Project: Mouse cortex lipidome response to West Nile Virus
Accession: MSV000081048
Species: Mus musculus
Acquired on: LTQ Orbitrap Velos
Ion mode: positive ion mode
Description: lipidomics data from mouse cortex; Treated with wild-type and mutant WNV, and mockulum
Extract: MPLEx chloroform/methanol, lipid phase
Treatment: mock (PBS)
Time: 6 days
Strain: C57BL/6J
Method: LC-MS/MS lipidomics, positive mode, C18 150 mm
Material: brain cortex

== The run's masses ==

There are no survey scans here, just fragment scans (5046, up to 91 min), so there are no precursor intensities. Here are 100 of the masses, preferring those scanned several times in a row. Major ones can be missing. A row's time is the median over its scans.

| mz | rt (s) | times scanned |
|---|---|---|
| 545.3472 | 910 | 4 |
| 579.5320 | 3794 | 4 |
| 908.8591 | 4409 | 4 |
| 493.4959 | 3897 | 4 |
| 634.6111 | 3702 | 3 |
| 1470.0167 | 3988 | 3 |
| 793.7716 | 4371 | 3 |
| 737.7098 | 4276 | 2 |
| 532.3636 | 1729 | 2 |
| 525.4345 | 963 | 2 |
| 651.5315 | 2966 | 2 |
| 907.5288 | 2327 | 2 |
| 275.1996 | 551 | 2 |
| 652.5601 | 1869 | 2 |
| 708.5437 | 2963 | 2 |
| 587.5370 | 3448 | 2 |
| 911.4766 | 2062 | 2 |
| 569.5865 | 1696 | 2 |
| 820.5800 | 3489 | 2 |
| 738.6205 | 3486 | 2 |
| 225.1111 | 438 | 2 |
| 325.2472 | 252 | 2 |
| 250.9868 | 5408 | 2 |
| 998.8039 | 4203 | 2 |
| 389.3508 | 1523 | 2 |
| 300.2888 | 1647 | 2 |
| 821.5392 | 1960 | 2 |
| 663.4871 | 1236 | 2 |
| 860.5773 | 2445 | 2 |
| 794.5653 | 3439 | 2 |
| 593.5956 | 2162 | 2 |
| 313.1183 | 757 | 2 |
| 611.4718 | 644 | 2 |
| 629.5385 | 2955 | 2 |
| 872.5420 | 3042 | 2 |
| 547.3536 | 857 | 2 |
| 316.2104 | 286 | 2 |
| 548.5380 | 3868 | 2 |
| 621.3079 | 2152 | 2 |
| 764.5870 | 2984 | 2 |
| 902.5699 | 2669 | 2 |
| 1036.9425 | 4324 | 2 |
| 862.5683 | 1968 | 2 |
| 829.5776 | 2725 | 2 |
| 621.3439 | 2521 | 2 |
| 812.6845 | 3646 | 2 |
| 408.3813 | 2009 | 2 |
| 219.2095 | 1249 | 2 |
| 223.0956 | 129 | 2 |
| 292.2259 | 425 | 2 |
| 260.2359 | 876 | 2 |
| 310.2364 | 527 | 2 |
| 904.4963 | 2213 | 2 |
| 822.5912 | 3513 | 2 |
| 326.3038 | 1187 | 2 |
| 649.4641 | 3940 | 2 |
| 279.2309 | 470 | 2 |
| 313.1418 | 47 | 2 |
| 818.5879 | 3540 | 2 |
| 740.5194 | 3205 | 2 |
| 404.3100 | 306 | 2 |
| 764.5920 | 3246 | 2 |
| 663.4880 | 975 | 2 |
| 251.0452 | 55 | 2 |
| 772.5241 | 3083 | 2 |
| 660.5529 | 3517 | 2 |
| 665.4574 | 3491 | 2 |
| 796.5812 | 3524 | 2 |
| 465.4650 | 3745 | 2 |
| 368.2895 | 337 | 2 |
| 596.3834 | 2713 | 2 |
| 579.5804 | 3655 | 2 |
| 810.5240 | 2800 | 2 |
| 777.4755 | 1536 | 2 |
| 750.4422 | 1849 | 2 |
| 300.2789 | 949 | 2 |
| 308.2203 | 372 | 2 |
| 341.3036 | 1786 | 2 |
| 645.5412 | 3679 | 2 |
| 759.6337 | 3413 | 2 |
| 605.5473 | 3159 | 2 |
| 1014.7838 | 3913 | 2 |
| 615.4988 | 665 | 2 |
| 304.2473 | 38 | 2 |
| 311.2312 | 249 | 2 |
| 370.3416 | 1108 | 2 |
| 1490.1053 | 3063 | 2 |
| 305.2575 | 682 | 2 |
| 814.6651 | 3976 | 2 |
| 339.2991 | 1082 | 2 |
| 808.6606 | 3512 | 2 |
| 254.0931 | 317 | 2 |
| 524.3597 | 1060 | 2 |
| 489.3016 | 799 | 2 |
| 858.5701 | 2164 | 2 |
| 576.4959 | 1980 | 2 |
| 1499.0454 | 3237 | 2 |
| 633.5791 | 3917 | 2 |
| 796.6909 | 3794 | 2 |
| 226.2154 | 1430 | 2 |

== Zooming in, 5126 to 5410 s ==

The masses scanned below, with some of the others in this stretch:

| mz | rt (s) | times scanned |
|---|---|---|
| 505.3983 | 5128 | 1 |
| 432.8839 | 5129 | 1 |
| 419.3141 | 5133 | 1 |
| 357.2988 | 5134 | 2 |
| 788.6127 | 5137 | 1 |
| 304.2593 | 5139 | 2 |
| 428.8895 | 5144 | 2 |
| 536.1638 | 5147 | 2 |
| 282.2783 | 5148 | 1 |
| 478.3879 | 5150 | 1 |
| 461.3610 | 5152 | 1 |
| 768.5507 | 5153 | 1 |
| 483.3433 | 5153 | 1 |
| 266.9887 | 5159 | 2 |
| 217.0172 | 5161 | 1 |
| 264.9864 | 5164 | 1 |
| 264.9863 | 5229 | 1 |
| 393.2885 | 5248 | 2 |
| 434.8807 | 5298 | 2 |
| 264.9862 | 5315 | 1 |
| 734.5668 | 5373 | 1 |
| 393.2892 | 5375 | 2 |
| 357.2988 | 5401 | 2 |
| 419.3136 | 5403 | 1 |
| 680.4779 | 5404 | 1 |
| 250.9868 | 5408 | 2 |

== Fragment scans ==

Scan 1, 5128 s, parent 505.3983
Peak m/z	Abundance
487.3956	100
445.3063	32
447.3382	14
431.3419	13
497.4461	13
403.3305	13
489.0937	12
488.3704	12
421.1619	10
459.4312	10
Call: Ion formula probably C30H53N2O4+. Much of the strong signal is not assigned to this ion.

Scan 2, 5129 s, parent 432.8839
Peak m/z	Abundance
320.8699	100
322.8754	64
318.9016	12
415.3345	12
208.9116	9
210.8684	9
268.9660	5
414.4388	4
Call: Likely inorganic or metal-containing ion. A better scan would help confirm this.

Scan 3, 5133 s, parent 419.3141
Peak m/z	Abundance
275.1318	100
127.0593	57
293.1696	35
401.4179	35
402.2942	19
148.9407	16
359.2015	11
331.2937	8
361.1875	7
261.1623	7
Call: Ion formula probably C26H43O4+. A better scan would help confirm this. Much of the strong signal is not assigned to this ion.

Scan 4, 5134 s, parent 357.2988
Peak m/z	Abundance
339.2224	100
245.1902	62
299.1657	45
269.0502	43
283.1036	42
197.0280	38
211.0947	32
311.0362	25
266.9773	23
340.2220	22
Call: Ion formula probably C21H41O4+. A better scan would help confirm this. Much of the strong signal is not assigned to this ion.

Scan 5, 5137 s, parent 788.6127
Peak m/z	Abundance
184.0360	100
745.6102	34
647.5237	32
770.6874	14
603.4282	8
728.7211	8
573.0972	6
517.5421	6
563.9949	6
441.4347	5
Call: Likely the lipid PC 36:1 (C44H86NO8P, [M+H]+).
Annotated peaks: m/z 745.6102 C43H86O7P+ (HNCO lost) | m/z 184.0360 C4H11NO5P+

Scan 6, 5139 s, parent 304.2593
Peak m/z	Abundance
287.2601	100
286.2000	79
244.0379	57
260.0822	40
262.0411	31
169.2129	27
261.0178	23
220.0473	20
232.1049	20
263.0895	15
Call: The ion is C18H35NNaO+. This ion alone may not settle the call. Much of the strong signal is not assigned to this ion.

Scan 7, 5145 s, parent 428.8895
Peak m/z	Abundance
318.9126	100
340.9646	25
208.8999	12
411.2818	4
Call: Likely Tris(1,3-dichloro-2-propyl) phosphate, O=P(OC(CCl)CCl)(OC(CCl)CCl)OC(CCl)CCl (C9H15Cl6O4P, [M+H]+). A better scan would help confirm this.
Ranked candidates for C9H15Cl6O4P [M+H]+: Tris(1,3-dichloro-2-propyl) phosphate, O=P(OC(CCl)CCl)(OC(CCl)CCl)OC(CCl)CCl 0.75 | something else 0.25

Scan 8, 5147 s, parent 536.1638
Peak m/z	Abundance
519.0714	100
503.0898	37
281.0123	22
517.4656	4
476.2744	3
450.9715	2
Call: Likely siloxane background ion. A better scan would help confirm this.

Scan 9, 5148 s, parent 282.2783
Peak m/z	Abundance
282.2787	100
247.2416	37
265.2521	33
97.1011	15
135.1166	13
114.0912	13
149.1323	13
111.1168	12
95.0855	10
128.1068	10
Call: Tentatively the lipid FA 18:1 amide (C18H35NO, [M+H]+).
Annotated peaks: m/z 282.2787 C18H36NO+ precursor | m/z 265.2521 C18H33O+ (NH3 lost) | m/z 247.2416 C18H31+ (H2O + NH3 lost) | m/z 149.1323 C11H17+ | m/z 135.1166 C10H15+ | m/z 128.1068 C7H14NO+ (C11H22 lost) | m/z 114.0912 C6H12NO+ (C12H24 lost) | m/z 111.1168 C8H15+ (C10H21NO lost) | m/z 97.1011 C7H13+ (C11H23NO lost) | m/z 95.0855 C7H11+ (C11H25NO lost)

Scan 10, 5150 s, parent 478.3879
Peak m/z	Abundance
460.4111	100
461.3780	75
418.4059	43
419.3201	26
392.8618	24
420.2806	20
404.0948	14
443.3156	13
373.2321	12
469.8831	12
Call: Ion formula probably C29H52NO4+. A better scan would help confirm this. Much of the strong signal is not assigned to this ion.

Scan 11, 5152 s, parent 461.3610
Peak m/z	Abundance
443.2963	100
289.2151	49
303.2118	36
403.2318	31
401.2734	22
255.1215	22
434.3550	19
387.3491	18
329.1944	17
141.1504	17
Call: The ion is C29H49O4+. This ion alone may not settle the call. Much of the strong signal is not assigned to this ion.

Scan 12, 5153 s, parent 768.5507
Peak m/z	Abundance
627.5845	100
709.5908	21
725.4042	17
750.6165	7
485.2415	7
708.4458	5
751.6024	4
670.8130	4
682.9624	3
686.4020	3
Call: Ion formula probably C43H79NO8P+. Likely class: Glycerophospholipids.

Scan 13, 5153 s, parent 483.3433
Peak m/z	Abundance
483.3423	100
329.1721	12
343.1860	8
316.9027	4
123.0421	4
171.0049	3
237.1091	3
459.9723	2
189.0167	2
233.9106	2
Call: [M+Na]+ of C29H48O4; a weak lead is 2-O-(8-methylnonyl) 1-O-undecyl benzene-1,2-dicarboxylate, CCCCCCCCCCCOC(=O)c1ccccc1C(=O)OCCCCCCCC(C)C or something close to it.

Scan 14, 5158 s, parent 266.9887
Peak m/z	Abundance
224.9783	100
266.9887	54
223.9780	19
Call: Likely inorganic or metal-containing ion.

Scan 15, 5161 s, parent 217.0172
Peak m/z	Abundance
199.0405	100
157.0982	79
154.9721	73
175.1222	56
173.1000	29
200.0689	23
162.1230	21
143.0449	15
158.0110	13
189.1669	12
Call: No confident match or formula.

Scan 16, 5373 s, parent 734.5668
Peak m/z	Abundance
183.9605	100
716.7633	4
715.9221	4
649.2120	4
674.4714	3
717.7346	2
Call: The ion is C40H81NO8P+. A better scan would help confirm this. Much of the strong signal is not assigned to this ion.

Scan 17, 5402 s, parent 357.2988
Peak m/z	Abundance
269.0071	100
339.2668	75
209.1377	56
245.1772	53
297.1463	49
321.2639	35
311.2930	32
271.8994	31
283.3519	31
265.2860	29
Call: Ion formula probably C21H41O4+. Much of the strong signal is not assigned to this ion.

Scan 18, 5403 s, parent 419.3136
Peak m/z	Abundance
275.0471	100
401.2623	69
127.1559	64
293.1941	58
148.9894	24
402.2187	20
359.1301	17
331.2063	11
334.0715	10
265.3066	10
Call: Ion formula probably C26H43O4+. A better scan would help confirm this. Much of the strong signal is not assigned to this ion.

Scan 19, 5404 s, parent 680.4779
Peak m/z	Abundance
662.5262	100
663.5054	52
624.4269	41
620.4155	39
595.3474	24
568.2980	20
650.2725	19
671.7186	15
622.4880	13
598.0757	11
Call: Ion formula probably C42H67NO4P+. This ion alone may not settle the call. Much of the strong signal is not assigned to this ion.

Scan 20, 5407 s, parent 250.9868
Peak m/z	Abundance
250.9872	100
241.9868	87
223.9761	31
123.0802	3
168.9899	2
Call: Likely inorganic or metal-containing ion.

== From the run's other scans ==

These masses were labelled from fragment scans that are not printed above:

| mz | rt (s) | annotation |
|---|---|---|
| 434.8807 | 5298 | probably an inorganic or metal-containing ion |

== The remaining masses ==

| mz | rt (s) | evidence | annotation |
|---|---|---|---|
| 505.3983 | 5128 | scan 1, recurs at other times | tentatively C30H53N2O4+ (the spectrum may be mixed) (perhaps background, or a peak's tail) |
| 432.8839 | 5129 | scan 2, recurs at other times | probably an inorganic or metal-containing ion (perhaps background, or a peak's tail) |
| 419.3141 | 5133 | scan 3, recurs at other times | tentatively C26H43O4+ (the spectrum may be mixed) (perhaps background, or a peak's tail) |
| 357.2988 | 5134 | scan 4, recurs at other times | tentatively C21H41O4+ (the spectrum may be mixed) (perhaps background, or a peak's tail) |
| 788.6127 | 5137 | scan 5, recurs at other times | likely PC 36:1, C44H86NO8P [M+H]+ (perhaps background, or a peak's tail) |
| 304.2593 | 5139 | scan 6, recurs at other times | probably C18H35NNaO+ (the spectrum may be mixed) (perhaps background, or a peak's tail) |
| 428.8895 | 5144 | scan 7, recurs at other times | likely Tris(1,3-dichloro-2-propyl) phosphate, C9H15Cl6O4P [M+H]+, usually a lab contaminant (perhaps background, or a peak's tail) |
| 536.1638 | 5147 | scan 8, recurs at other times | probably a siloxane background ion (perhaps background, or a peak's tail) |
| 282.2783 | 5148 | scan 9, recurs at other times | tentatively FA 18:1 amide, C18H35NO [M+H]+, usually a lab contaminant (perhaps background, or a peak's tail) |
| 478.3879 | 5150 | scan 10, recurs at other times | tentatively C29H52NO4+ (the spectrum may be mixed) (perhaps background, or a peak's tail) |
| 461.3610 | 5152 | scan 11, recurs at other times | probably C29H49O4+ (the spectrum may be mixed) (perhaps background, or a peak's tail) |
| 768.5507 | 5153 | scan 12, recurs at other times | tentatively C43H79NO8P+ (perhaps background, or a peak's tail) |
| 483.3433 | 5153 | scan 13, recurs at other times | tentatively 2-O-(8-methylnonyl) 1-O-undecyl benzene-1,2-dicarboxylate or an isomer, C29H48O4 [M+Na]+, usually a lab contaminant (perhaps background, or a peak's tail) |
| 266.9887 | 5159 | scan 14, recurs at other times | probably an inorganic or metal-containing ion (perhaps background, or a peak's tail) |
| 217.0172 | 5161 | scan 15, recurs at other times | no label (perhaps background, or a peak's tail) |
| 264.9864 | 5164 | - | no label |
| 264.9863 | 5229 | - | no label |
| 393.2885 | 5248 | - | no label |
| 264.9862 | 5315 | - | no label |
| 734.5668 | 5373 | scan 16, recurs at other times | probably C40H81NO8P+ (the spectrum may be mixed) (perhaps background, or a peak's tail) |
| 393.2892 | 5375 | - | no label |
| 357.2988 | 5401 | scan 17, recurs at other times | tentatively C21H41O4+ (the spectrum may be mixed) (perhaps background, or a peak's tail) |
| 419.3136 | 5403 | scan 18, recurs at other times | tentatively C26H43O4+ (the spectrum may be mixed) (perhaps background, or a peak's tail) |
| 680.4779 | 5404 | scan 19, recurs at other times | tentatively C42H67NO4P+ (the spectrum may be mixed) (perhaps background, or a peak's tail) |
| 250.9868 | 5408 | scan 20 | probably an inorganic or metal-containing ion |